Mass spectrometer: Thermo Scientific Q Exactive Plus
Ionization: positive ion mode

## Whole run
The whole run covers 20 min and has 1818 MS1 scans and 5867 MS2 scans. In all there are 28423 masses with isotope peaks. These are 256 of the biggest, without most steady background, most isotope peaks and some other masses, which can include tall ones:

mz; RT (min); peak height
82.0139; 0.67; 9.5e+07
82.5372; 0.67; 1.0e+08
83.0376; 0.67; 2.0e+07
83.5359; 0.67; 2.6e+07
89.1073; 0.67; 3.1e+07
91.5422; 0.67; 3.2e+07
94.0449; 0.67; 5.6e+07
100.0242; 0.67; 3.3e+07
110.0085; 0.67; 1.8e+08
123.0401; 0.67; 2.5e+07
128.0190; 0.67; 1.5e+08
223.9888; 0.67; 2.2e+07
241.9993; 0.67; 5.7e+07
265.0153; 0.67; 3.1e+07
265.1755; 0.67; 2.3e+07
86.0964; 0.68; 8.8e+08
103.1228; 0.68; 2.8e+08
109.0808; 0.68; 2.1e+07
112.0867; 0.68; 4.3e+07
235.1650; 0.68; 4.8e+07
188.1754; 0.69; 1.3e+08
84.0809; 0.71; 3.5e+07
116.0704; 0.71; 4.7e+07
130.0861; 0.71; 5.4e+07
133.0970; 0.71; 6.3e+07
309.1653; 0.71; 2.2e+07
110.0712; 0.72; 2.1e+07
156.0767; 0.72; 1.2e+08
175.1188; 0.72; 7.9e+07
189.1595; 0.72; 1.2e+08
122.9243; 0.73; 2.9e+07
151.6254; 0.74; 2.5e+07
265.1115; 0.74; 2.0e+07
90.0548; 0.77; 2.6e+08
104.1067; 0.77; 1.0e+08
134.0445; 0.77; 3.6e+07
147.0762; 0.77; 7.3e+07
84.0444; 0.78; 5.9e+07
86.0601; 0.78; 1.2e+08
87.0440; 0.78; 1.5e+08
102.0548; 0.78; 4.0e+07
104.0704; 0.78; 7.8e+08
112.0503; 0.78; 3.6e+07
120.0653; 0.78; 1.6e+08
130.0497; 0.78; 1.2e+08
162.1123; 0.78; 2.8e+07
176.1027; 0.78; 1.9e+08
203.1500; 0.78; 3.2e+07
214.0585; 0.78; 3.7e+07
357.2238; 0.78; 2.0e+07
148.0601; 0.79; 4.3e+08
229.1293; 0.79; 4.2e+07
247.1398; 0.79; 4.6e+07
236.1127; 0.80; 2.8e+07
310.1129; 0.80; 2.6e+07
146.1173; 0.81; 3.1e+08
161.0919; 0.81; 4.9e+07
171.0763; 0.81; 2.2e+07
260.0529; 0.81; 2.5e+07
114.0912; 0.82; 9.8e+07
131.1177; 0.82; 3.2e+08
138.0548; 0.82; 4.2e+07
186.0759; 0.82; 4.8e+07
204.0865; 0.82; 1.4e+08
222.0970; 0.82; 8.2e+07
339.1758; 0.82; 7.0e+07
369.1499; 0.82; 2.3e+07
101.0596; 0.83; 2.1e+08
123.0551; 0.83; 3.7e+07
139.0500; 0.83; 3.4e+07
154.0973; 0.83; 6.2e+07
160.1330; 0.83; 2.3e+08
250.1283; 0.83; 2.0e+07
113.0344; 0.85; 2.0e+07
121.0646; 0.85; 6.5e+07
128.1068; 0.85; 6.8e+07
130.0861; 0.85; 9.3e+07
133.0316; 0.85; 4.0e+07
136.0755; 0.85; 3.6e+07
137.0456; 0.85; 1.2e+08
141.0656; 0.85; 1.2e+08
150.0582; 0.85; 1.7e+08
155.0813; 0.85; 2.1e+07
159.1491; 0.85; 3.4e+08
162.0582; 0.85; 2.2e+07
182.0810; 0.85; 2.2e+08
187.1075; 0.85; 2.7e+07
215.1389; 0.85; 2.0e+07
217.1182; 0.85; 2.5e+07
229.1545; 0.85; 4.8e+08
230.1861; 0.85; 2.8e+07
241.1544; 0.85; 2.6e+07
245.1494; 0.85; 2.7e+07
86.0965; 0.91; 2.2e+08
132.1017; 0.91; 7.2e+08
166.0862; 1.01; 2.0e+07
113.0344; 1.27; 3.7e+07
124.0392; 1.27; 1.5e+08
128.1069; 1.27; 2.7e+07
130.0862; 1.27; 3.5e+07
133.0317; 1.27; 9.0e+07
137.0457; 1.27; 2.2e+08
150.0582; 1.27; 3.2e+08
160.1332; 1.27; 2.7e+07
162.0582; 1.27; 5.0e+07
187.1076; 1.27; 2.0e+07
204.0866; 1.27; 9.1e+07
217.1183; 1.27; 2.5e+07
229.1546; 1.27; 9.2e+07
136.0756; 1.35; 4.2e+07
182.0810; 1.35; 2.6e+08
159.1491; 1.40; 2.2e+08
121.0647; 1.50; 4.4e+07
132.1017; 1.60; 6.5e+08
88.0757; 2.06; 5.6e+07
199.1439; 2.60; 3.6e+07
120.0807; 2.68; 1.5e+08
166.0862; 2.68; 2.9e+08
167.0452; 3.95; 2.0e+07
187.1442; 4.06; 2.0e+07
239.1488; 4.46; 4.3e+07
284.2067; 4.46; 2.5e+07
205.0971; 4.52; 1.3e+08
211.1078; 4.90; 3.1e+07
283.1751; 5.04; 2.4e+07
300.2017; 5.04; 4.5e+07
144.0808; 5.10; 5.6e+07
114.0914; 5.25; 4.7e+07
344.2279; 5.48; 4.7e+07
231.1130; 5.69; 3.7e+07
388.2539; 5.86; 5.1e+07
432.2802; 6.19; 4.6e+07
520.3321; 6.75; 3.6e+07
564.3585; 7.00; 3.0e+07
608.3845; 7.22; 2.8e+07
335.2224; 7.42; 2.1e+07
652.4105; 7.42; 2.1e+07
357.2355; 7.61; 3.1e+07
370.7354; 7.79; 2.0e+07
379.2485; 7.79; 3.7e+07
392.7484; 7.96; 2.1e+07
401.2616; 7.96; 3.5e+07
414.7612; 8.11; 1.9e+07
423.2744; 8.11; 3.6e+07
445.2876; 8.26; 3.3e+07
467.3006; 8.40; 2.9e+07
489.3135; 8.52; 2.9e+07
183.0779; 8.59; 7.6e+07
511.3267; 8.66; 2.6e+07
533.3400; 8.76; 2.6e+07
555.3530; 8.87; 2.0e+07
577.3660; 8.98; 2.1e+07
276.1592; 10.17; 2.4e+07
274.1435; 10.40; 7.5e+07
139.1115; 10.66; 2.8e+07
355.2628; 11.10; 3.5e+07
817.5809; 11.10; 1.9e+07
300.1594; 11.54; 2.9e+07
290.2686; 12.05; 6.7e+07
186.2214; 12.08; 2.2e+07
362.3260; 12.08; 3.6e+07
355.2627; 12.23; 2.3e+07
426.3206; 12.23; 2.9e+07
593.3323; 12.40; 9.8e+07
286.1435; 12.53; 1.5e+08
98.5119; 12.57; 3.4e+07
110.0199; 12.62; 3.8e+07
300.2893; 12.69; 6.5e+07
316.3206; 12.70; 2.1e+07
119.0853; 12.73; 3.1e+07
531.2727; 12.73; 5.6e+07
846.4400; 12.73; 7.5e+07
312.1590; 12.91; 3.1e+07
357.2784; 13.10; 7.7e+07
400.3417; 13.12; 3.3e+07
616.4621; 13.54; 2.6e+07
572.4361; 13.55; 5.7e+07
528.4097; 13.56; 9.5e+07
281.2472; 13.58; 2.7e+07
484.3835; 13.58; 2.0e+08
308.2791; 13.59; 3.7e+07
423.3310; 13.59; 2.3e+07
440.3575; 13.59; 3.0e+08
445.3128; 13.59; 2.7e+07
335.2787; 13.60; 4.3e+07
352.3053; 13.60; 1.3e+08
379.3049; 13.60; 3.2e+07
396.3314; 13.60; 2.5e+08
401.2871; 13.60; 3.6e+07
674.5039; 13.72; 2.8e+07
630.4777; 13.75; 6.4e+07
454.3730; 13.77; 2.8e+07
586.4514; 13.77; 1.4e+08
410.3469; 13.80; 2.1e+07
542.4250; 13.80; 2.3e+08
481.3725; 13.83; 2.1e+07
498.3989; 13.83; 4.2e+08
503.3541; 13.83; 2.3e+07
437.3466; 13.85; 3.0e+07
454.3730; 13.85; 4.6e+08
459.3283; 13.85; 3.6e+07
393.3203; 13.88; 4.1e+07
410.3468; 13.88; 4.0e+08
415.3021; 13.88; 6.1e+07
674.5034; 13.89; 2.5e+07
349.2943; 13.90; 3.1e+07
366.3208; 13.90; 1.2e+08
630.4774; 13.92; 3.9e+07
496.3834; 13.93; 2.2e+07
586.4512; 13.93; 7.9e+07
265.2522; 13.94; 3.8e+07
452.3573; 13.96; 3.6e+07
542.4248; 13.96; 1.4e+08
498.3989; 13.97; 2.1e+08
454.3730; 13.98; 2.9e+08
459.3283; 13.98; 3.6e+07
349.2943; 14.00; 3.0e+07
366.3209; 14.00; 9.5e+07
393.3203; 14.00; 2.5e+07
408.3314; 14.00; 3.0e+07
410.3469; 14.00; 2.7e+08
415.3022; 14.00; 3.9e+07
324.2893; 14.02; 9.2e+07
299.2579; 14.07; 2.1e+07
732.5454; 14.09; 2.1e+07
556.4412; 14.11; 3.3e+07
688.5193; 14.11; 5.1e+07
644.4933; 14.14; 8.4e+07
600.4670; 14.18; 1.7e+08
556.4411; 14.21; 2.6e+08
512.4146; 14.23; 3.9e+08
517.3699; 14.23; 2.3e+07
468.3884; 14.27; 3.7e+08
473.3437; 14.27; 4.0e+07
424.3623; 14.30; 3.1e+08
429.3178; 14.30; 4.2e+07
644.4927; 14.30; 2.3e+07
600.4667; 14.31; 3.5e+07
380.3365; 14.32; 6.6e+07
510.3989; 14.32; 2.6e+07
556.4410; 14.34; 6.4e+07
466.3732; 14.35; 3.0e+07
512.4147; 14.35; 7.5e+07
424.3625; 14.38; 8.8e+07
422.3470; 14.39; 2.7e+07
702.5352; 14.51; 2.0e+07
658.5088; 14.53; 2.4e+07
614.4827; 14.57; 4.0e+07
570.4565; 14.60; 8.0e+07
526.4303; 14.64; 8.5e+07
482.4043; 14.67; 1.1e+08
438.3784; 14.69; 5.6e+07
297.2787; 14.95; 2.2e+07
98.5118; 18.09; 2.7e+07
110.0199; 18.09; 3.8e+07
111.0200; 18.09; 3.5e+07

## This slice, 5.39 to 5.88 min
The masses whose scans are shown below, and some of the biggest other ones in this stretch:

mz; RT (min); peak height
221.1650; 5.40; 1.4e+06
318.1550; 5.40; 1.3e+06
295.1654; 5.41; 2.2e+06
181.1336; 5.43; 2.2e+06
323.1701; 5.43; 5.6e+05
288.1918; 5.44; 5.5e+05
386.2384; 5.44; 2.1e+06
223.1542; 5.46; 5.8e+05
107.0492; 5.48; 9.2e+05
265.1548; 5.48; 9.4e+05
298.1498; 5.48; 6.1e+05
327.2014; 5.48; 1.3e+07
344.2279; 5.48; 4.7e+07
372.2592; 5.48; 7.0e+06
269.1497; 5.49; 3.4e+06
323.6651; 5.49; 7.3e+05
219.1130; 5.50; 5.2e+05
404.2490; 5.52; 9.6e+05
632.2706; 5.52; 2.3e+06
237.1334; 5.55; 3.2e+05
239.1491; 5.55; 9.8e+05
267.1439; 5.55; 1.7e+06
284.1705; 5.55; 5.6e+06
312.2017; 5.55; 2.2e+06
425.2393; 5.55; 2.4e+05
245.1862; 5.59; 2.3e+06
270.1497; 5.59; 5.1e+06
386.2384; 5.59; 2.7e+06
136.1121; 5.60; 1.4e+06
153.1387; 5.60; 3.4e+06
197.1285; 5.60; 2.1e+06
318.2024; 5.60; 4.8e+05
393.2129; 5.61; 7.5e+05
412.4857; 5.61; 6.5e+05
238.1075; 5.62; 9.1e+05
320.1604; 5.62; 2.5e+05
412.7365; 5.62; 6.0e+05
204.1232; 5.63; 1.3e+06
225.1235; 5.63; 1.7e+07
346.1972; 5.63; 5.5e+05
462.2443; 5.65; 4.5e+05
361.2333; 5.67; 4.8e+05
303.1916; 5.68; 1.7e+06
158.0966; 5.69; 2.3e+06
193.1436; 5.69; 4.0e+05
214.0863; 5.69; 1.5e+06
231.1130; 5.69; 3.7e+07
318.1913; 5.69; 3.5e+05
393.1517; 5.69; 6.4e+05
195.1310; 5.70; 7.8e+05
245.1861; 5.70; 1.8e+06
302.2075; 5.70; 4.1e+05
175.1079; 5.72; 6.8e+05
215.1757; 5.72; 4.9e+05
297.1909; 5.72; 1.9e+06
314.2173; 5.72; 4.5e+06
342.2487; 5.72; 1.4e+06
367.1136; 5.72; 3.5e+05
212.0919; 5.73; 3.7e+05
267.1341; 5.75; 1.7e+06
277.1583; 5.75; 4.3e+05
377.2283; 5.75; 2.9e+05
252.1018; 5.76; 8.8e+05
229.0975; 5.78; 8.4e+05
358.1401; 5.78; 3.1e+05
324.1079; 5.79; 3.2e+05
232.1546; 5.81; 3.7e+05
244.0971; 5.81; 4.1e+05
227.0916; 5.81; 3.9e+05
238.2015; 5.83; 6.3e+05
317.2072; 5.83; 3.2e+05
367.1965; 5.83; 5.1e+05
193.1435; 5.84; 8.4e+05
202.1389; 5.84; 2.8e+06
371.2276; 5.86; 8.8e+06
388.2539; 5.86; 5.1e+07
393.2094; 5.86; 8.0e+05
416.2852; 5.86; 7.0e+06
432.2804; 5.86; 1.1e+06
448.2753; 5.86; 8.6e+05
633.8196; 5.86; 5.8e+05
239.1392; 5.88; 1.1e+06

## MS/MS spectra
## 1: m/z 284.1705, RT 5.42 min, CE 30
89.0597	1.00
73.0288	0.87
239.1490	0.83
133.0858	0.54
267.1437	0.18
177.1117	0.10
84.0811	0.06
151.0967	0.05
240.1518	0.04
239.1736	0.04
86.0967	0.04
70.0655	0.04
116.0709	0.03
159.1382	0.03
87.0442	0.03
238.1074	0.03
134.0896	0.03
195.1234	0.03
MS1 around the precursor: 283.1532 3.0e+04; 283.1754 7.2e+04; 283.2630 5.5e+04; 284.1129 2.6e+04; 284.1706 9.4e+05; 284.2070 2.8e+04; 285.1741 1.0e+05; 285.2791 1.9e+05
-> Composition C11H26NO7+; not identified further. (p = 0.96). Class: Carboxylic acids and derivatives.
Assigned peaks:
m/z 73.0288 C3H5O2+
m/z 89.0597 C4H9O2+
m/z 133.0858 C6H13O3+
m/z 151.0967 C6H15O4+
m/z 177.1117 C8H17O4+
m/z 239.1490 C10H23O6+ (loss of CH3NO)
m/z 267.1437 C11H23O7+ (loss of NH3)

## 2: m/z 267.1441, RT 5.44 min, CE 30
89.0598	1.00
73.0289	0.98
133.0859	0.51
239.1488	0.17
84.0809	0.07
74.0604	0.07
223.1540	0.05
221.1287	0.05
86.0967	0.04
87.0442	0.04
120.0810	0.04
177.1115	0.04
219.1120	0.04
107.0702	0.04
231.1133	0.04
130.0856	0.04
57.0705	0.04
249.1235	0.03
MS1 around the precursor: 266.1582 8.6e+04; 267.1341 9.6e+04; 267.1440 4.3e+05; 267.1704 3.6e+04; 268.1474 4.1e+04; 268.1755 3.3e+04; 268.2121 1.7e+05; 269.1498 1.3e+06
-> Comes out with scan 1, which has this ion among its fragments, so it may be a piece formed before the scan. Going by this scan only: C11H23O7+; most likely C11H22O7 as [M+H]+. No structure assigned. (p = 0.97). Class: Carboxylic acids and derivatives.
Chance of each structure for C11H22O7 [M+H]+:
O=COCCOCCOCCOCCOCCO (in silico), p=0.22
other, p=0.78
Assigned peaks:
m/z 73.0289 C3H5O2+
m/z 87.0442 C4H7O2+
m/z 89.0598 C4H9O2+
m/z 133.0859 C6H13O3+
m/z 223.1540 C10H23O5+ (loss of CO2)
m/z 239.1488 C10H23O6+ (loss of CO)

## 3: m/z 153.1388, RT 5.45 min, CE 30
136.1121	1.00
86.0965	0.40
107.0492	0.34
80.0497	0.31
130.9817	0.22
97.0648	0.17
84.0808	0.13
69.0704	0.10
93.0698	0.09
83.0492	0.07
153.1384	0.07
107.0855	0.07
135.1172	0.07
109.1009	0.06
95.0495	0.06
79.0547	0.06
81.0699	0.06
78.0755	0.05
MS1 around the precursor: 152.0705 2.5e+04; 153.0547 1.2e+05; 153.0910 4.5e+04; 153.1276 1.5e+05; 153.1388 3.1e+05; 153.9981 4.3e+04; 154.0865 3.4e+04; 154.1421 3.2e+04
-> Composition C9H17N2+; not identified further. (p = 1.00).
Assigned peaks:
m/z 69.0704 C5H9+ (loss of C4H8N2)
m/z 79.0547 C6H7+ (loss of C3H10N2)
m/z 80.0497 C5H6N+ (loss of C4H11N)
m/z 81.0699 C6H9+ (loss of C3H8N2)
m/z 84.0808 C5H10N+ (loss of C4H7N)
m/z 86.0965 C5H12N+ (loss of C4H5N)
m/z 93.0698 C7H9+ (loss of C2H8N2)
m/z 107.0855 C8H11+ (loss of CH6N2)
m/z 109.1009 C8H13+ (loss of CH4N2)
m/z 136.1121 C9H14N+ (loss of NH3)
m/z 153.1384 C9H17N2+ precursor

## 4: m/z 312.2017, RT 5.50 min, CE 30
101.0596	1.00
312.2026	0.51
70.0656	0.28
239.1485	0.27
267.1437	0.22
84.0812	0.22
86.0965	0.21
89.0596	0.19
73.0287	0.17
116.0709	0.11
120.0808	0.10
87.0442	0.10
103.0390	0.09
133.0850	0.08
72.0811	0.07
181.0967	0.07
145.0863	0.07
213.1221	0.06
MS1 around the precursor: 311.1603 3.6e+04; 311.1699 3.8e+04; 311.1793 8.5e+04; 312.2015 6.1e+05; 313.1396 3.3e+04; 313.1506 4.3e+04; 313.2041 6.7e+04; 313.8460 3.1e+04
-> Composition C13H30NO7+; not identified further. (p = 0.99).
Assigned peaks:
m/z 73.0287 C3H5O2+
m/z 87.0442 C4H7O2+
m/z 89.0596 C4H9O2+
m/z 101.0596 C5H9O2+
m/z 103.0390 C4H7O3+
m/z 133.0850 C6H13O3+
m/z 145.0863 C7H13O3+
m/z 239.1485 C10H23O6+ (loss of C3H7NO)
m/z 267.1437 C11H23O7+ (loss of C2H7N)
m/z 312.2026 C13H30NO7+ precursor

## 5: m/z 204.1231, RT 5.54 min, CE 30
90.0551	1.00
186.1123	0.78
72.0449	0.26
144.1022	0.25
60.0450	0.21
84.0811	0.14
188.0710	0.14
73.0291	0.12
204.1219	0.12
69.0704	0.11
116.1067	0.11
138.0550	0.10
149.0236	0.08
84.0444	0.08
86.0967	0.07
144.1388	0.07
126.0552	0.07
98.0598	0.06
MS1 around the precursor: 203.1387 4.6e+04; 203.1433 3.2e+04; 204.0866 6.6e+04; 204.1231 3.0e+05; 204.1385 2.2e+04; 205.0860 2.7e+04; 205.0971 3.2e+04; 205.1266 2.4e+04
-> Composition C9H18NO4+; not identified further. (p = 1.00). Class: Carboxylic acids and derivatives.
Assigned peaks:
m/z 60.0450 C2H6NO+
m/z 69.0704 C5H9+
m/z 72.0449 C3H6NO+
m/z 73.0291 C3H5O2+
m/z 84.0444 C4H6NO+
m/z 84.0811 C5H10N+
m/z 86.0967 C5H12N+
m/z 90.0551 C3H8NO2+
m/z 98.0598 C5H8NO+
m/z 116.1067 C6H14NO+ (loss of C3H4O3)
m/z 126.0552 C6H8NO2+
m/z 138.0550 C7H8NO2+
m/z 144.1022 C7H14NO2+ (loss of C2H4O2)
m/z 186.1123 C9H16NO3+ (loss of H2O)
m/z 204.1219 C9H18NO4+ precursor

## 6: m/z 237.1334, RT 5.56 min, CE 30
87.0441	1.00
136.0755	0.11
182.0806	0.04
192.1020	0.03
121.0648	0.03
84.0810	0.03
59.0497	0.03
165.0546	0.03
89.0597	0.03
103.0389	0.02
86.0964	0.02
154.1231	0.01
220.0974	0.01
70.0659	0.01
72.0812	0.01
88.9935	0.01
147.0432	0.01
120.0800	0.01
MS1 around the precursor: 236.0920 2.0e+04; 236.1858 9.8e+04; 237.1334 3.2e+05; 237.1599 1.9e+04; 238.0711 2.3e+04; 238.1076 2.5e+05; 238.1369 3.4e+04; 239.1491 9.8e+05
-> Composition C10H21O6+; not identified further. This ion alone may not settle the call. (p = 0.91).
Assigned peaks:
m/z 87.0441 C4H7O2+

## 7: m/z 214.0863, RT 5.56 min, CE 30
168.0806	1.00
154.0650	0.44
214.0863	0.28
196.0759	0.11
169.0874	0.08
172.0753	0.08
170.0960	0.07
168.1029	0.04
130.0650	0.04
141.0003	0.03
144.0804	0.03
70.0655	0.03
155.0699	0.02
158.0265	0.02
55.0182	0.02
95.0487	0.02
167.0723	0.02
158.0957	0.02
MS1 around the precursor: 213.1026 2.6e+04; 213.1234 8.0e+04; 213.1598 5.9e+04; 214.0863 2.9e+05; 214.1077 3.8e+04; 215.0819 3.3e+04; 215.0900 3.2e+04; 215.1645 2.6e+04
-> C13H12NO2+; most likely C13H11NO2 as [M+H]+. No structure assigned. (p = 0.92).
Chance of each structure for C13H11NO2 [M+H]+:
5-(1H-indol-3-yl)penta-2,4-dienoic acid, O=C(O)C=CC=Cc1c[nH]c2ccccc12, p=0.07
2-(3H-pyrrolo[1,2-a]indol-3-yl)acetic acid, O=C(O)CC1C=Cn2c1cc1ccccc12, p=0.05
other, p=0.88
Assigned peaks:
m/z 154.0650 C11H8N+ (loss of C2H4O2)
m/z 168.0806 C12H10N+ (loss of CH2O2)
m/z 170.0960 C12H12N+ (loss of CO2)
m/z 172.0753 C11H10NO+ (loss of C2H2O)
m/z 196.0759 C13H10NO+ (loss of H2O)
m/z 214.0863 C13H12NO2+ precursor

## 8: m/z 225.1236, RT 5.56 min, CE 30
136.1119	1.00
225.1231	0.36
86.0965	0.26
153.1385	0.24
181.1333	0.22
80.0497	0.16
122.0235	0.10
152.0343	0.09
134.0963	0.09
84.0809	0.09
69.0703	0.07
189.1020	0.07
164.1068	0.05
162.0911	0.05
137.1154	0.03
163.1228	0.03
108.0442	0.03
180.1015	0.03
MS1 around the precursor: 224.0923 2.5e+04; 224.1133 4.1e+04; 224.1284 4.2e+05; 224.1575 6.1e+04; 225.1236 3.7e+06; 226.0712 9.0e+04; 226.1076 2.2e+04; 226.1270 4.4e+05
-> C11H17N2O3+; most likely C11H16N2O3 as [M+H]+. No structure assigned. (p = 0.95).
Chance of each structure for C11H16N2O3 [M+H]+:
NCCCCCn1c(C=O)ccc1C(=O)O (in silico), p=0.12
other, p=0.88
Assigned peaks:
m/z 69.0703 C5H9+
m/z 80.0497 C5H6N+
m/z 84.0809 C5H10N+
m/z 86.0965 C5H12N+
m/z 122.0235 C6H4NO2+
m/z 134.0963 C9H12N+ (loss of C2H5NO3)
m/z 136.1119 C9H14N+ (loss of C2H3NO3)
m/z 152.0343 C7H6NO3+ (loss of C4H11N)
m/z 153.1385 C9H17N2+ (loss of C2O3)
m/z 162.0911 C10H12NO+ (loss of CH5NO2)
m/z 164.1068 C10H14NO+ (loss of CH3NO2)
m/z 181.1333 C10H17N2O+ (loss of CO2)
m/z 189.1020 C11H13N2O+ (loss of 2 H2O)
m/z 225.1231 C11H17N2O3+ precursor

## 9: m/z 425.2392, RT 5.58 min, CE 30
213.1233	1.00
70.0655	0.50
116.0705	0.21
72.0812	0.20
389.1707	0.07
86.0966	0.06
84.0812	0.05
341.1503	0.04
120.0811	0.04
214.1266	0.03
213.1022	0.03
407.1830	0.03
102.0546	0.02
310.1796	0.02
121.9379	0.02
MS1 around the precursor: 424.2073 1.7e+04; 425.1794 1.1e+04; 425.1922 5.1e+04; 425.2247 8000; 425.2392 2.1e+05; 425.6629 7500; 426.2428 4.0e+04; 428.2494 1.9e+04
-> Composition C20H33N4O6+; not identified further. (p = 0.99). Class: Polypeptides.
Assigned peaks:
m/z 70.0655 C4H8N+
m/z 72.0812 C4H10N+
m/z 84.0812 C5H10N+
m/z 86.0966 C5H12N+
m/z 116.0705 C5H10NO2+
m/z 213.1233 C10H17N2O3+

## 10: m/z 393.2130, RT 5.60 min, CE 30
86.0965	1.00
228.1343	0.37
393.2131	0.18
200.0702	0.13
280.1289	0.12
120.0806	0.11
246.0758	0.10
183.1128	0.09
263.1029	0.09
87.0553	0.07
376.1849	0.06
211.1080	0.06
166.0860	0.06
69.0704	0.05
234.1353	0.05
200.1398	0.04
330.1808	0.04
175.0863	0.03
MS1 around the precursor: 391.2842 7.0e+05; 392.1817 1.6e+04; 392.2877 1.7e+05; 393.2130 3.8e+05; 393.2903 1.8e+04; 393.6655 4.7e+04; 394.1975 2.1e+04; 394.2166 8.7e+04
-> [M+H]+ of C19H28N4O5; a weak lead is Leu-Asn-Phe, CC(C)CC(N)C(=O)NC(CC(N)=O)C(=O)NC(Cc1ccccc1)C(=O)O or something close to it. (p = 0.52). Class: Polypeptides.
Chance of each structure for C19H28N4O5 [M+H]+:
Leu-Asn-Phe, CC(C)CC(N)C(=O)NC(CC(N)=O)C(=O)NC(Cc1ccccc1)C(=O)O, p=0.30
Ile-Asn-Phe, CCC(C)C(N)C(=O)NC(CC(N)=O)C(=O)NC(Cc1ccccc1)C(=O)O, p=0.10
other, p=0.60
Assigned peaks:
m/z 69.0704 C5H9+
m/z 86.0965 C5H12N+
m/z 87.0553 C3H7N2O+
m/z 120.0806 C8H10N+
m/z 166.0860 C9H12NO2+
m/z 183.1128 C9H15N2O2+
m/z 200.0702 C12H10NO2+
m/z 200.1398 C9H18N3O2+
m/z 211.1080 C10H15N2O3+
m/z 228.1343 C10H18N3O3+
m/z 246.0758 C13H12NO4+
m/z 263.1029 C13H15N2O4+
m/z 280.1289 C13H18N3O4+
m/z 376.1849 C19H26N3O5+ (loss of NH3)
m/z 393.2131 C19H29N4O5+ precursor

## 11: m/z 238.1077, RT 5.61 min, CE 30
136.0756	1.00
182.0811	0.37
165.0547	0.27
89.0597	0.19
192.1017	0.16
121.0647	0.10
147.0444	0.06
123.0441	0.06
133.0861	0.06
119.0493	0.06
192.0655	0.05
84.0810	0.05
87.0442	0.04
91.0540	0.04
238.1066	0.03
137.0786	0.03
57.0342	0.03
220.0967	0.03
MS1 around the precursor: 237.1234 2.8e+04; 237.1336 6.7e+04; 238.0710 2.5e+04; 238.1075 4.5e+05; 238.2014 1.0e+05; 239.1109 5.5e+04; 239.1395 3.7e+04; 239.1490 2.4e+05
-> [M+H]+ of C12H15NO4; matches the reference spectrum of CCC(=O)NC(Cc1ccc(O)cc1)C(=O)O.
Assigned peaks:
m/z 57.0342 C3H5O+
m/z 87.0442 C4H7O2+
m/z 89.0597 C4H9O2+
m/z 91.0540 C7H7+ benzyl/tropylium
m/z 119.0493 C8H7O+
m/z 121.0647 C8H9O+
m/z 123.0441 C7H7O2+
m/z 133.0861 C6H13O3+
m/z 136.0756 C8H10NO+ tyrosine immonium
m/z 147.0444 C9H7O2+ (loss of C3H9NO2)
m/z 165.0547 C9H9O3+ (loss of C3H7NO)
m/z 182.0811 C9H12NO3+ (loss of C3H4O)
m/z 192.1017 C11H14NO2+ (loss of CH2O2)
m/z 220.0967 C12H14NO3+ (loss of H2O)
m/z 238.1066 C12H16NO4+ precursor

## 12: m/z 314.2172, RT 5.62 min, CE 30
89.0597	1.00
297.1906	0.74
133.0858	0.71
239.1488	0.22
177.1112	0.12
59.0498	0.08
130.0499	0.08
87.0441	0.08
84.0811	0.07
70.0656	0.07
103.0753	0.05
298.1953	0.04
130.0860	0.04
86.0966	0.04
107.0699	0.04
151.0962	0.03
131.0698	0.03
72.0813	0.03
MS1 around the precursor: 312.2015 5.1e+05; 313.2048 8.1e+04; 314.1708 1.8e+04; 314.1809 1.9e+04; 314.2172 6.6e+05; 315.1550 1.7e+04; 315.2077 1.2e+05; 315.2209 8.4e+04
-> C13H32NO7+; most likely C13H28O7 as [M+NH4]+. No structure assigned. (p = 0.97). Class: Organooxygen compounds.
Assigned peaks:
m/z 59.0498 C3H7O+
m/z 87.0441 C4H7O2+
m/z 89.0597 C4H9O2+
m/z 103.0753 C5H11O2+
m/z 133.0858 C6H13O3+
m/z 239.1488 C10H23O6+ (loss of C3H9NO)
m/z 297.1906 C13H29O7+ (loss of NH3)

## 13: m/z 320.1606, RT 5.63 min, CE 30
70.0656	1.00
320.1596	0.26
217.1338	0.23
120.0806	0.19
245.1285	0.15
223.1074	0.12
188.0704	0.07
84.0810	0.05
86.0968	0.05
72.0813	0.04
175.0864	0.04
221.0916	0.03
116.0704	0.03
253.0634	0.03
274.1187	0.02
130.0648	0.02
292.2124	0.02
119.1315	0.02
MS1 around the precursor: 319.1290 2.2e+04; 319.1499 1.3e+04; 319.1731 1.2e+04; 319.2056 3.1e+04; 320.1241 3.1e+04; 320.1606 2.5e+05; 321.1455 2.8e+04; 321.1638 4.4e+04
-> Composition C16H22N3O4+; not identified further. (p = 1.00). Class: Polypeptides.
Assigned peaks:
m/z 70.0656 C4H8N+
m/z 72.0813 C4H10N+
m/z 84.0810 C5H10N+
m/z 86.0968 C5H12N+
m/z 120.0806 C8H10N+
m/z 188.0704 C11H10NO2+
m/z 217.1338 C13H17N2O+
m/z 223.1074 C11H15N2O3+ (loss of C5H7NO)
m/z 245.1285 C14H17N2O2+ (loss of C2H5NO2)
m/z 320.1596 C16H22N3O4+ precursor

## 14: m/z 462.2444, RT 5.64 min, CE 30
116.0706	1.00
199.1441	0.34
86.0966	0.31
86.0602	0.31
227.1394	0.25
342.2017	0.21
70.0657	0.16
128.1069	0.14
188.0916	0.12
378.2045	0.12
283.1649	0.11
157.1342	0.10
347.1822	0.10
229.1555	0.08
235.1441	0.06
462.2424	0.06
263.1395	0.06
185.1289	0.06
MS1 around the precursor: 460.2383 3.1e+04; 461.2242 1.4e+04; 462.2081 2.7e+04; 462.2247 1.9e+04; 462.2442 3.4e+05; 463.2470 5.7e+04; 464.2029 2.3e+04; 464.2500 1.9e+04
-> C20H36N3O9+; most likely C20H35N3O9 as [M+H]+. No structure assigned. (p = 0.97). Class: Carboxylic acids and derivatives.
Assigned peaks:
m/z 70.0657 C4H8N+
m/z 86.0602 C4H8NO+
m/z 86.0966 C5H12N+
m/z 116.0706 C5H10NO2+
m/z 128.1069 C7H14NO+
m/z 157.1342 C8H17N2O+
m/z 185.1289 C9H17N2O2+
m/z 188.0916 C8H14NO4+
m/z 199.1441 C10H19N2O2+
m/z 227.1394 C11H19N2O3+
m/z 229.1555 C11H21N2O3+
m/z 235.1441 C13H19N2O2+
m/z 283.1649 C14H23N2O4+
m/z 342.2017 C16H28N3O5+
m/z 347.1822 C15H27N2O7+
m/z 462.2424 C20H36N3O9+ precursor

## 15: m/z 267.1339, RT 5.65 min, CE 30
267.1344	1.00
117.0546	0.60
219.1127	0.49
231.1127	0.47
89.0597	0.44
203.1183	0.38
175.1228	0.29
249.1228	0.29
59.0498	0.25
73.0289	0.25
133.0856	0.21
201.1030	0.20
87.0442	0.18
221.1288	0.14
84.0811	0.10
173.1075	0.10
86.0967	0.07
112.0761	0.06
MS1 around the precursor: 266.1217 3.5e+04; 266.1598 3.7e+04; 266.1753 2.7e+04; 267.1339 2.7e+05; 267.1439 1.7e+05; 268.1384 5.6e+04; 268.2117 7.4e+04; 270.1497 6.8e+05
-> C13H19N2O4+; most likely C13H18N2O4 as [M+H]+. No structure assigned. (p = 0.70).
Assigned peaks:
m/z 59.0498 C3H7O+
m/z 73.0289 C3H5O2+
m/z 84.0811 C5H10N+
m/z 86.0967 C5H12N+
m/z 87.0442 C4H7O2+
m/z 89.0597 C4H9O2+
m/z 112.0761 C6H10NO+
m/z 117.0546 C5H9O3+
m/z 133.0856 C6H13O3+
m/z 173.1075 C11H13N2+ (loss of C2H6O4)
m/z 175.1228 C11H15N2+ (loss of C2H4O4)
m/z 201.1030 C12H13N2O+
m/z 203.1183 C12H15N2O+ (loss of CH2O2 + H2O)
m/z 219.1127 C12H15N2O2+ (loss of CH4O2)
m/z 221.1288 C12H17N2O2+ (loss of CH2O2)
m/z 231.1127 C13H15N2O2+ (loss of 2 H2O)
m/z 249.1228 C13H17N2O3+ (loss of H2O)
m/z 267.1344 C13H19N2O4+ precursor

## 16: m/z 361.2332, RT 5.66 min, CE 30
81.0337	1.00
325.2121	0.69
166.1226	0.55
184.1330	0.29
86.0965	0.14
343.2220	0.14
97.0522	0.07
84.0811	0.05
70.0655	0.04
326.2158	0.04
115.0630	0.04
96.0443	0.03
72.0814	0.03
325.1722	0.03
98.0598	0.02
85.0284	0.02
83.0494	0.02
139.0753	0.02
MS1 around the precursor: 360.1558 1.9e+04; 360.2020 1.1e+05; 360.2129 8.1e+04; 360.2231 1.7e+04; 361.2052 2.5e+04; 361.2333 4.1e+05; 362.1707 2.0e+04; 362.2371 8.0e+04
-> Ion C17H33N2O6+; neutral C17H32N2O6, RDBE 3; structure open.
Assigned peaks:
m/z 70.0655 C4H8N+
m/z 81.0337 C5H5O+
m/z 84.0811 C5H10N+
m/z 86.0965 C5H12N+
m/z 166.1226 C10H16NO+
m/z 184.1330 C10H18NO2+
m/z 325.2121 C17H29N2O4+ (loss of 2 H2O)
m/z 343.2220 C17H31N2O5+ (loss of H2O)

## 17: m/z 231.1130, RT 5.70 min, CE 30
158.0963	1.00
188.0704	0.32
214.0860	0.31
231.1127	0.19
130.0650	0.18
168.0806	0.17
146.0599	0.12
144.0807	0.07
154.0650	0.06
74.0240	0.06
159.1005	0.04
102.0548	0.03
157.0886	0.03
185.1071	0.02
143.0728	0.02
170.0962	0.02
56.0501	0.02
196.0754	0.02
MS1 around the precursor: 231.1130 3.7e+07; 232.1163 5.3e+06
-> Level 2: Tetrahydroharman-3-carboxylic acid | C13H14N2O2 | [M+H]+ | CC1NC(C(=O)O)Cc2c1[nH]c1ccccc21.
Assigned peaks:
m/z 56.0501 C3H6N+
m/z 74.0240 C2H4NO2+
m/z 102.0548 C4H8NO2+
m/z 130.0650 C9H8N+ indolylmethyl (quinolinium)
m/z 144.0807 C10H10N+ (loss of C3H5NO2)
m/z 146.0599 C9H8NO+ (loss of C4H7NO)
m/z 154.0650 C11H8N+ (loss of C2H7NO2)
m/z 158.0963 C11H12N+ (loss of C2H3NO2)
m/z 168.0806 C12H10N+ (loss of CH5NO2)
m/z 170.0962 C12H12N+ (loss of CH3NO2)
m/z 185.1071 C12H13N2+ (loss of CH2O2)
m/z 188.0704 C11H10NO2+ (loss of C2H5N)
m/z 196.0754 C13H10NO+ (loss of H2O + NH3)
m/z 214.0860 C13H12NO2+ (loss of NH3)
m/z 231.1127 C13H15N2O2+ precursor

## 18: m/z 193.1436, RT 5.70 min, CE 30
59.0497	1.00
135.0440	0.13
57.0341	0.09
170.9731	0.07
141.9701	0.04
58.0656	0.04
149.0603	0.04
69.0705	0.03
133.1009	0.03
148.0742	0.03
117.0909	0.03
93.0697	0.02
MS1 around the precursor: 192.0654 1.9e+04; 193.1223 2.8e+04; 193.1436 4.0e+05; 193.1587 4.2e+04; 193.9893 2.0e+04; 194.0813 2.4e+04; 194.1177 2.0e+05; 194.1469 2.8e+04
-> C9H21O4+; most likely C9H20O4 as [M+H]+. No structure assigned. (p = 0.98). Class: Organooxygen compounds.
Chance of each structure for C9H20O4 [M+H]+:
2-[2-(2-hydroxypropoxy)propoxy]propan-1-ol, CC(O)COC(C)COC(C)CO, p=0.34
3-[3-(3-hydroxypropoxy)propoxy]propan-1-ol, OCCCOCCCOCCCO, p=0.28
1-[2-(2-hydroxypropoxy)propoxy]propan-2-ol, CC(O)COCC(C)OCC(C)O, p=0.05
other, p=0.33
Assigned peaks:
m/z 57.0341 C3H5O+
m/z 59.0497 C3H7O+

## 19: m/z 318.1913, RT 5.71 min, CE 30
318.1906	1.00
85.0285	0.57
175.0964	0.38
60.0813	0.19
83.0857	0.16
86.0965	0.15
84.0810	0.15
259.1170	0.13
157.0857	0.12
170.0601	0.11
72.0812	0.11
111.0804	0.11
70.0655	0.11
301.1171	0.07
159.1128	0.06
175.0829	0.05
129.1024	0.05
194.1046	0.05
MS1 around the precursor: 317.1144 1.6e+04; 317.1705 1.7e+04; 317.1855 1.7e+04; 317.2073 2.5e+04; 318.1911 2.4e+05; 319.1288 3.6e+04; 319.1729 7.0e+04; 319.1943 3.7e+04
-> Lipid: CAR 8:1;O2 (C15H27NO6, [M+H]+).
Assigned peaks:
m/z 60.0813 C3H10N+
m/z 70.0655 C4H8N+
m/z 72.0812 C4H10N+
m/z 83.0857 C6H11+
m/z 84.0810 C5H10N+
m/z 85.0285 C4H5O2+
m/z 86.0965 C5H12N+
m/z 111.0804 C7H11O+
m/z 157.0857 C8H13O3+
m/z 170.0601 C11H8NO+
m/z 175.0964 C8H15O4+
m/z 259.1170 C12H19O6+ (loss of C3H9N)
m/z 318.1906 C15H28NO6+ precursor

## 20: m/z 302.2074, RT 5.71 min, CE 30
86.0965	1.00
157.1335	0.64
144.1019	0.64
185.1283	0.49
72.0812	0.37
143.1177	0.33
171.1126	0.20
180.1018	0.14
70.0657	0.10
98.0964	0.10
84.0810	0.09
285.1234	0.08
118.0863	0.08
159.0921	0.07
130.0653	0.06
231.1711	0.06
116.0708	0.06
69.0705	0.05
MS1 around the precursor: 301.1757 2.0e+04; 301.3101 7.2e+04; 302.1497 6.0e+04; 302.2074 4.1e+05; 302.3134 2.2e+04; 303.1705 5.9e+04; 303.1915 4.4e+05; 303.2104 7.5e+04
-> C14H28N3O4+; most likely C14H27N3O4 as [M+H]+. No structure assigned. (p = 0.96).
Assigned peaks:
m/z 69.0705 C5H9+
m/z 70.0657 C4H8N+
m/z 72.0812 C4H10N+
m/z 84.0810 C5H10N+
m/z 86.0965 C5H12N+
m/z 98.0964 C6H12N+
m/z 116.0708 C5H10NO2+
m/z 118.0863 C5H12NO2+
m/z 130.0653 C9H8N+
m/z 143.1177 C7H15N2O+
m/z 144.1019 C7H14NO2+
m/z 157.1335 C8H17N2O+
m/z 159.0921 C10H11N2+
m/z 171.1126 C8H15N2O2+
m/z 185.1283 C9H17N2O2+
m/z 231.1711 C11H23N2O3+ (loss of C3H5NO)

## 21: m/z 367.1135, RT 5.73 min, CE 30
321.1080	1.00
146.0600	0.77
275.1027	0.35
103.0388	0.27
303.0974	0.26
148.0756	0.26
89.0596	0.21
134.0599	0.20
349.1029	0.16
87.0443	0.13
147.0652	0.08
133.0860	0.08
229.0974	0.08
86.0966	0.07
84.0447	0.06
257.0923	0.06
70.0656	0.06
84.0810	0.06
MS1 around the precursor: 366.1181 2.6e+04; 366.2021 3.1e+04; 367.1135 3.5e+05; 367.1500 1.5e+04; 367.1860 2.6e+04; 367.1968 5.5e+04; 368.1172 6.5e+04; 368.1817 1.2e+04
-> C16H19N2O8+; most likely C16H18N2O8 as [M+H]+. No structure assigned. (p = 0.94).
Assigned peaks:
m/z 70.0656 C4H8N+
m/z 84.0447 C4H6NO+
m/z 84.0810 C5H10N+
m/z 86.0966 C5H12N+
m/z 87.0443 C4H7O2+
m/z 89.0596 C4H9O2+
m/z 103.0388 C4H7O3+
m/z 133.0860 C6H13O3+
m/z 134.0599 C8H8NO+
m/z 146.0600 C9H8NO+
m/z 148.0756 C9H10NO+
m/z 229.0974 C13H13N2O2+
m/z 257.0923 C14H13N2O3+
m/z 275.1027 C14H15N2O4+ (loss of C2H4O4)
m/z 303.0974 C15H15N2O5+ (loss of CH2O2 + H2O)
m/z 321.1080 C15H17N2O6+ (loss of CH2O2)
m/z 349.1029 C16H17N2O7+ (loss of H2O)

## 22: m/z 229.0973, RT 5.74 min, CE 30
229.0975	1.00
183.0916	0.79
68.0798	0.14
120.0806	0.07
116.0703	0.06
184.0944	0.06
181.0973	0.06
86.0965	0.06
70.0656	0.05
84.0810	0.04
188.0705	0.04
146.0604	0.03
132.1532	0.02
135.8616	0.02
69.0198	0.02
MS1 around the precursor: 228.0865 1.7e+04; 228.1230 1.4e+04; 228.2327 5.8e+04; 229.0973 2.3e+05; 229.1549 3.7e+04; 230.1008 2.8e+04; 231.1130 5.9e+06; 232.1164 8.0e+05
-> Best ion formula, uncertain: C13H13N2O2+. (p = 0.76).
Assigned peaks:
m/z 70.0656 C4H8N+
m/z 120.0806 C8H10N+
m/z 183.0916 C12H11N2+ (loss of CH2O2)
m/z 188.0705 C11H10NO2+ (loss of C2H3N)
m/z 229.0975 C13H13N2O2+ precursor

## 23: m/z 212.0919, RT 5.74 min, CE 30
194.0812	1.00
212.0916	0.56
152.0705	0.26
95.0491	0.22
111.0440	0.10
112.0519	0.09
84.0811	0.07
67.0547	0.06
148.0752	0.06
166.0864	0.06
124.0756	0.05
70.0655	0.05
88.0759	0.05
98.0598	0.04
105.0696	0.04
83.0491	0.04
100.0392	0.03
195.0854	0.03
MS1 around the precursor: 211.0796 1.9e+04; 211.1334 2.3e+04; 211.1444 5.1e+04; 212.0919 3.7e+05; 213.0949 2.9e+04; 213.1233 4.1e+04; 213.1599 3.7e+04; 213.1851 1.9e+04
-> C10H14NO4+; most likely C10H13NO4 as [M+H]+. No structure assigned. (p = 0.71).
Assigned peaks:
m/z 67.0547 C5H7+
m/z 70.0655 C4H8N+
m/z 84.0811 C5H10N+
m/z 88.0759 C4H10NO+
m/z 95.0491 C6H7O+
m/z 111.0440 C6H7O2+
m/z 124.0756 C7H10NO+ (loss of C3H4O3)
m/z 148.0752 C9H10NO+ (loss of CH2O2 + H2O)
m/z 152.0705 C8H10NO2+ (loss of C2H4O2)
m/z 166.0864 C9H12NO2+ (loss of CH2O2)
m/z 194.0812 C10H12NO3+ (loss of H2O)
m/z 212.0916 C10H14NO4+ precursor

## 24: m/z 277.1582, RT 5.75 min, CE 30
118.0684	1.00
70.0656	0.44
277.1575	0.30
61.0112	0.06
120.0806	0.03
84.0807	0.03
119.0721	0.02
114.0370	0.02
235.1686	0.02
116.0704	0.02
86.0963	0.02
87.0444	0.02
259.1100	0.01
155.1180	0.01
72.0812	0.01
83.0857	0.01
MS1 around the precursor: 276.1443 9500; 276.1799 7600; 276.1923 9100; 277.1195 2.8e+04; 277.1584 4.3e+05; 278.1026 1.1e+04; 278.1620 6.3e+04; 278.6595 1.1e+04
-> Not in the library, but it fragments like Met-Leu (CSCCC(N)C(=O)NC(CC(C)C)C(=O)O) offset by +14.0157 = +CH2. Ion C12H25N2O3S+, neutral C12H24N2O3S. Reads as one more CH2 (methylated form or homolog). The link is tentative.
Assigned peaks:
m/z 61.0112 C2H5S+
m/z 70.0656 C4H8N+
m/z 84.0807 C5H10N+
m/z 86.0963 C5H12N+
m/z 116.0704 C5H10NO2+
m/z 118.0684 C5H12NS+
m/z 120.0806 C8H10N+
m/z 155.1180 C8H15N2O+
m/z 277.1575 C12H25N2O3S+ precursor

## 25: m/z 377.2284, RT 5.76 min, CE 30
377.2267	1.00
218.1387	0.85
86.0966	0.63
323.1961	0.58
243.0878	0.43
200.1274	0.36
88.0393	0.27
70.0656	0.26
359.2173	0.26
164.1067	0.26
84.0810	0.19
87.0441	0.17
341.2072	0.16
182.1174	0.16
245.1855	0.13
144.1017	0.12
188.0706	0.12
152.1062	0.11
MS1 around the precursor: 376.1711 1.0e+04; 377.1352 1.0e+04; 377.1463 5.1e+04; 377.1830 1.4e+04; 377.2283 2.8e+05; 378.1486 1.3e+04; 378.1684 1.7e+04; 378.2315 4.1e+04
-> Best ion formula, uncertain: C17H33N2O7+. (p = 0.63).
Assigned peaks:
m/z 70.0656 C4H8N+
m/z 84.0810 C5H10N+
m/z 86.0966 C5H12N+
m/z 87.0441 C4H7O2+
m/z 88.0393 C3H6NO2+
m/z 144.1017 C7H14NO2+
m/z 152.1062 C9H14NO+
m/z 164.1067 C10H14NO+
m/z 182.1174 C10H16NO2+
m/z 188.0706 C11H10NO2+
m/z 200.1274 C10H18NO3+
m/z 218.1387 C10H20NO4+
m/z 245.1855 C12H25N2O3+
m/z 323.1961 C17H27N2O4+ (loss of 3 H2O)
m/z 341.2072 C17H29N2O5+ (loss of 2 H2O)
m/z 359.2173 C17H31N2O6+ (loss of H2O)
m/z 377.2267 C17H33N2O7+ precursor

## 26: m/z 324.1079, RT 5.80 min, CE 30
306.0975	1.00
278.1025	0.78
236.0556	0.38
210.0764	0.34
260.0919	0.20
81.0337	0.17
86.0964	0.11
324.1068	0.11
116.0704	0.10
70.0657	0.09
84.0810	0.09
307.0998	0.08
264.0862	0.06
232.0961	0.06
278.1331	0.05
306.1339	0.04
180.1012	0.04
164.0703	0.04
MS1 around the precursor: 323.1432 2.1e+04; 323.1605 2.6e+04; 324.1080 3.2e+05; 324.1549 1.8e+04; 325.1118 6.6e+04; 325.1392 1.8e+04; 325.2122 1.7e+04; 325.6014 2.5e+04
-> C15H18NO7+; most likely C15H17NO7 as [M+H]+. No structure assigned. (p = 0.77).
Assigned peaks:
m/z 70.0657 C4H8N+
m/z 81.0337 C5H5O+
m/z 84.0810 C5H10N+
m/z 86.0964 C5H12N+
m/z 116.0704 C5H10NO2+
m/z 210.0764 C10H12NO4+
m/z 232.0961 C13H14NO3+ (loss of C2H4O4)
m/z 236.0556 C11H10NO5+ (loss of C4H8O2)
m/z 260.0919 C14H14NO4+ (loss of CH2O2 + H2O)
m/z 264.0862 C13H14NO5+ (loss of C2H4O2)
m/z 278.1025 C14H16NO5+ (loss of CH2O2)
m/z 306.0975 C15H16NO6+ (loss of H2O)
m/z 324.1068 C15H18NO7+ precursor

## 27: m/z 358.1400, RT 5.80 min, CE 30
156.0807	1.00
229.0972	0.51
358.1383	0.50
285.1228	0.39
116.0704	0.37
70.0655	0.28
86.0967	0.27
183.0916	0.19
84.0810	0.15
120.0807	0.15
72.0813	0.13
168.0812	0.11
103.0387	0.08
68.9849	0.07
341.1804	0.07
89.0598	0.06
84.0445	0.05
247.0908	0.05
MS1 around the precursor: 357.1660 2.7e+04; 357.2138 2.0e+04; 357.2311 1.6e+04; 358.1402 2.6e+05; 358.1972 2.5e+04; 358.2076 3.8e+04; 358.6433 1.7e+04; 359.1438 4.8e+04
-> Best ion formula, uncertain: C18H20N3O5+. (p = 0.68).
Assigned peaks:
m/z 70.0655 C4H8N+
m/z 72.0813 C4H10N+
m/z 84.0445 C4H6NO+
m/z 84.0810 C5H10N+
m/z 86.0967 C5H12N+
m/z 103.0387 C4H7O3+
m/z 116.0704 C5H10NO2+
m/z 120.0807 C8H10N+
m/z 156.0807 C11H10N+
m/z 168.0812 C12H10N+
m/z 183.0916 C12H11N2+
m/z 229.0972 C13H13N2O2+
m/z 285.1228 C16H17N2O3+ (loss of C2H3NO2)
m/z 358.1383 C18H20N3O5+ precursor

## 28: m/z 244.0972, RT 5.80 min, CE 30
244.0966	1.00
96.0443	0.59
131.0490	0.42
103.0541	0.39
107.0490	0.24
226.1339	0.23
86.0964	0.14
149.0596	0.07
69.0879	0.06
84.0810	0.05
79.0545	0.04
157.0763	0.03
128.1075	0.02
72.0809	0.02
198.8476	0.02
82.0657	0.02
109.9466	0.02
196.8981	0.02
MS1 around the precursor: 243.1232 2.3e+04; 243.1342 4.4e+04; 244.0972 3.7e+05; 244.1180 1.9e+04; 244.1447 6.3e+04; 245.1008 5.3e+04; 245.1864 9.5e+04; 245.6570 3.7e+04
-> Composition C14H14NO3+; not identified further. (p = 0.94).
Assigned peaks:
m/z 79.0545 C6H7+
m/z 96.0443 C5H6NO+
m/z 103.0541 C8H7+
m/z 107.0490 C7H7O+
m/z 131.0490 C9H7O+
m/z 149.0596 C9H9O2+ (loss of C5H5NO)
m/z 244.0966 C14H14NO3+ precursor

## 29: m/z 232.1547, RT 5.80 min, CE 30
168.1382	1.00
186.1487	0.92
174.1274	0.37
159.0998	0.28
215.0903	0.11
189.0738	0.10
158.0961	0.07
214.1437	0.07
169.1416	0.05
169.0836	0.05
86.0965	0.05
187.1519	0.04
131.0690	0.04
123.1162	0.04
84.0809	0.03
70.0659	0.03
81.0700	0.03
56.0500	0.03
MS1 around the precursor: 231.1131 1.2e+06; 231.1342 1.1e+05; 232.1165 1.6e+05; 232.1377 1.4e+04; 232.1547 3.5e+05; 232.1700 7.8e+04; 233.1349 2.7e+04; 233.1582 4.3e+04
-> Composition C11H22NO4+; not identified further. (p = 0.99). Class: Carboxylic acids and derivatives.
Assigned peaks:
m/z 86.0965 C5H12N+
m/z 168.1382 C10H18NO+ (loss of CH2O2 + H2O)
m/z 186.1487 C10H20NO2+ (loss of CH2O2)
m/z 214.1437 C11H20NO3+ (loss of H2O)

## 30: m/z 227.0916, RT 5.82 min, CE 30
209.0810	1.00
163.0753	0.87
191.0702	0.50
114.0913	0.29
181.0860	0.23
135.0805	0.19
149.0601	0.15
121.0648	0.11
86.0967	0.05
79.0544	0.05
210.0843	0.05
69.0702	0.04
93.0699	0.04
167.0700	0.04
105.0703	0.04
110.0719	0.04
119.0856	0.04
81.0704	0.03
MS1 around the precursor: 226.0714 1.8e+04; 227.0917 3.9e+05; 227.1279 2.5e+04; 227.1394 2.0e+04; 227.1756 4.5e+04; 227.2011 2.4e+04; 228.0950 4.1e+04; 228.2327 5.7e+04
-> C11H15O5+; most likely C11H14O5 as [M+H]+. No structure assigned. (p = 0.83).
Assigned peaks:
m/z 69.0702 C5H9+
m/z 79.0544 C6H7+
m/z 121.0648 C8H9O+
m/z 135.0805 C9H11O+ (loss of C2H4O4)
m/z 149.0601 C9H9O2+ (loss of C2H6O3)
m/z 163.0753 C10H11O2+ (loss of CH2O2 + H2O)
m/z 181.0860 C10H13O3+ (loss of CH2O2)
m/z 191.0702 C11H11O3+ (loss of 2 H2O)
m/z 209.0810 C11H13O4+ (loss of H2O)

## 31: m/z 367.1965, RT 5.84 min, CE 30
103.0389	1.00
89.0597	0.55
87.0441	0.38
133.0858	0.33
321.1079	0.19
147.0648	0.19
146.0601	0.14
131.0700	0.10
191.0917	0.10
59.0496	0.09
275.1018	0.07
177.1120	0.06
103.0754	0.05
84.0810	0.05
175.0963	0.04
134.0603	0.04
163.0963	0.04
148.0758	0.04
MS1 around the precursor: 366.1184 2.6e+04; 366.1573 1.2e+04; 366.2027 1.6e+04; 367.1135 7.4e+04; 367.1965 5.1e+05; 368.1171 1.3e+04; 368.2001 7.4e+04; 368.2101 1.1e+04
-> C16H31O9+; most likely C16H30O9 as [M+H]+. No structure assigned. (p = 0.91).
Chance of each structure for C16H30O9 [M+H]+:
O=C1COCCOCCOCCOCCOCCOCCOCCO1 (in silico), p=0.17
other, p=0.83
Assigned peaks:
m/z 59.0496 C3H7O+
m/z 87.0441 C4H7O2+
m/z 89.0597 C4H9O2+
m/z 103.0389 C4H7O3+
m/z 103.0754 C5H11O2+
m/z 131.0700 C6H11O3+
m/z 133.0858 C6H13O3+
m/z 147.0648 C6H11O4+
m/z 163.0963 C7H15O4+
m/z 175.0963 C8H15O4+
m/z 177.1120 C8H17O4+
m/z 191.0917 C8H15O5+

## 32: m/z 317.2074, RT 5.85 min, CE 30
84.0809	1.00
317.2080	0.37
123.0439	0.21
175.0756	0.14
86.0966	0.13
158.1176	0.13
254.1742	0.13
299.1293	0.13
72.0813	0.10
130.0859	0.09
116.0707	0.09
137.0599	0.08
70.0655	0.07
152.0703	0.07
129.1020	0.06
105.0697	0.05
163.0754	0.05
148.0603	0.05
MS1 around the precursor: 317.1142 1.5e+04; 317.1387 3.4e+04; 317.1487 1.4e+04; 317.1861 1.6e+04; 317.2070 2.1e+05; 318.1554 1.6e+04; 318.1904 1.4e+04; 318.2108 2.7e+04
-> C15H29N2O5+; most likely C15H28N2O5 as [M+H]+. No structure assigned. A better scan would help confirm this. (p = 0.92).
Assigned peaks:
m/z 70.0655 C4H8N+
m/z 72.0813 C4H10N+
m/z 84.0809 C5H10N+
m/z 86.0966 C5H12N+
m/z 105.0697 C8H9+
m/z 116.0707 C5H10NO2+
m/z 123.0439 C7H7O2+
m/z 129.1020 C6H13N2O+
m/z 130.0859 C6H12NO2+
m/z 137.0599 C8H9O2+
m/z 148.0603 C5H10NO4+
m/z 152.0703 C8H10NO2+
m/z 158.1176 C8H16NO2+
m/z 163.0754 C10H11O2+
m/z 254.1742 C14H24NO3+ (loss of CH5NO2)
m/z 317.2080 C15H29N2O5+ precursor

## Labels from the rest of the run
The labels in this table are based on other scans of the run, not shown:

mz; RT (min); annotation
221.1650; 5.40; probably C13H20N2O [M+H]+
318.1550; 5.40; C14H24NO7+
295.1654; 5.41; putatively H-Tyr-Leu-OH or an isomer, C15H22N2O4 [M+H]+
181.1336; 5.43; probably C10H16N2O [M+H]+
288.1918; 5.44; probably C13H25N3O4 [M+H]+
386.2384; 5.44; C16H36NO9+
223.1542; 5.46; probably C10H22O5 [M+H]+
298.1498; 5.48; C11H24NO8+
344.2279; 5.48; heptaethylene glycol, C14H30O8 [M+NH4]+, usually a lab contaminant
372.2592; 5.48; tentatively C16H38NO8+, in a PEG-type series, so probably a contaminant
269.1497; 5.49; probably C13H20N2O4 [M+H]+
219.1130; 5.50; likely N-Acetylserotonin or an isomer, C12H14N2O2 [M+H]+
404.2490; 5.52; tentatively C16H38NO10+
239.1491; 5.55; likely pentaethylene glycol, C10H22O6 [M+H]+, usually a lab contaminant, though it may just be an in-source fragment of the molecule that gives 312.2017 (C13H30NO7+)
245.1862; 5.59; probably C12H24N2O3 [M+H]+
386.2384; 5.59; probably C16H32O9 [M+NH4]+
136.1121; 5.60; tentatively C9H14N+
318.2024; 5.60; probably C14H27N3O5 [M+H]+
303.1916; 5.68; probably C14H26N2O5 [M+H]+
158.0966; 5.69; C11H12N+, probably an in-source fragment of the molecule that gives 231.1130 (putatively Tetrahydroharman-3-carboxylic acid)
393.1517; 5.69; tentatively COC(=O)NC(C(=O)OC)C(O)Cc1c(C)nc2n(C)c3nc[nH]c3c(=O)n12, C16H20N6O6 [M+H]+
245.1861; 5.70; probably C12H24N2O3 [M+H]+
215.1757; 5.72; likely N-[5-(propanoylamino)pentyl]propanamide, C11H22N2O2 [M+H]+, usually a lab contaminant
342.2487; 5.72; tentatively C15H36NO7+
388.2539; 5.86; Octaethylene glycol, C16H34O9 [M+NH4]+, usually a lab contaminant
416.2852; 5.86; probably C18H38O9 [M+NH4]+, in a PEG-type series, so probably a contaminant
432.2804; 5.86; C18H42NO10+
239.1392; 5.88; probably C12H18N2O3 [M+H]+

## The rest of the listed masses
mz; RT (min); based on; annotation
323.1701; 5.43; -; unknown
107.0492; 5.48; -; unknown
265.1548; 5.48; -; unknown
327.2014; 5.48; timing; probably [M+H]+ of the molecule that gives 344.2279 (heptaethylene glycol), usually a lab contaminant
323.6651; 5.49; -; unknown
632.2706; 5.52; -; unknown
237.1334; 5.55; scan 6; probably C10H21O6+
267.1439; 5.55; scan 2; probably C11H22O7 [M+H]+
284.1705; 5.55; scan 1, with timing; probably [M+NH4]+ of the molecule that gives 267.1439 (C11H22O7)
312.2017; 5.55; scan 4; C13H30NO7+
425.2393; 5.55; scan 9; C20H33N4O6+
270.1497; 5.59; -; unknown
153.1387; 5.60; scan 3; C9H17N2+
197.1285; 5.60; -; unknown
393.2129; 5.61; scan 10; tentatively Leu-Asn-Phe or an isomer, C19H28N4O5 [M+H]+
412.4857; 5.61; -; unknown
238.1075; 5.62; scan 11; putatively CCC(=O)NC(Cc1ccc(O)cc1)C(=O)O, C12H15NO4 [M+H]+
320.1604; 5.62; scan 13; C16H22N3O4+
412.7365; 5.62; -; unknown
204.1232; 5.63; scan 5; C9H18NO4+
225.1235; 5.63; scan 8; probably C11H16N2O3 [M+H]+
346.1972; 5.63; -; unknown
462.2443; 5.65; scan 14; probably C20H35N3O9 [M+H]+
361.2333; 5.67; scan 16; C17H33N2O6+
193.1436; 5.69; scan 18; probably C9H20O4 [M+H]+
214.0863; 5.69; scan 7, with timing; probably [M+H-NH3]+ of the molecule that gives 231.1130 (putatively Tetrahydroharman-3-carboxylic acid)
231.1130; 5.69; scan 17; putatively Tetrahydroharman-3-carboxylic acid, C13H14N2O2 [M+H]+
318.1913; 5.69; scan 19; CAR 8:1;O2, C15H27NO6 [M+H]+
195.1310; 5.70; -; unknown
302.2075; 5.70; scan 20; probably C14H27N3O4 [M+H]+
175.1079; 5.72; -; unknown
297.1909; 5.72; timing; probably [M+H]+ of the molecule that gives 314.2173 (C13H28O7)
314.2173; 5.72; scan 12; probably C13H28O7 [M+NH4]+
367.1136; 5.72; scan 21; probably C16H18N2O8 [M+H]+
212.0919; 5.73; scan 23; probably C10H13NO4 [M+H]+
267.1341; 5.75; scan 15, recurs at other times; probably C13H18N2O4 [M+H]+ (perhaps background, or a peak's tail)
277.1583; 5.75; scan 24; C12H25N2O3S+
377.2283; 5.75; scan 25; tentatively C17H33N2O7+
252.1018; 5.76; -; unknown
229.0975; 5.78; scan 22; tentatively C13H13N2O2+
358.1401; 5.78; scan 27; tentatively C18H20N3O5+
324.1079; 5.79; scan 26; probably C15H17NO7 [M+H]+
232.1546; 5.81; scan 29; C11H22NO4+
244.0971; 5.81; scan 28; C14H14NO3+
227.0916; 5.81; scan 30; probably C11H14O5 [M+H]+
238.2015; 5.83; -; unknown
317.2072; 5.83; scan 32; probably C15H28N2O5 [M+H]+
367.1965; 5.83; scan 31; probably C16H30O9 [M+H]+
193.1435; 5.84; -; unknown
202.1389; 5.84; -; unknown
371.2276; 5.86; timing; probably [M+H]+ of the molecule that gives 388.2539 (Octaethylene glycol), usually a lab contaminant
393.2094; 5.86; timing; probably [M+Na]+ of the molecule that gives 388.2539 (Octaethylene glycol), usually a lab contaminant
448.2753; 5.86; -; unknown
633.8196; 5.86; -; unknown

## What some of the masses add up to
- At 5.48 min, 2 masses probably come from one molecule, heptaethylene glycol (C14H30O8), usually a lab contaminant: 344.2279 [M+NH4]+ and 327.2014 [M+H]+.
- At 5.55 min, 2 masses probably come from one molecule, C11H22O7: 267.1439 [M+H]+ and 284.1705 [M+NH4]+.
- At 5.69 min, 3 masses probably come from one molecule, putatively Tetrahydroharman-3-carboxylic acid (C13H14N2O2): 231.1130 [M+H]+, 214.0863 [M+H-NH3]+ and 158.0966 fragment.
- At 5.72 min, 2 masses probably come from one molecule, C13H28O7: 314.2173 [M+NH4]+ and 297.1909 [M+H]+.
- At 5.86 min, 3 masses probably come from one molecule, Octaethylene glycol (C16H34O9), usually a lab contaminant: 388.2539 [M+NH4]+, 371.2276 [M+H]+ and 393.2094 [M+Na]+.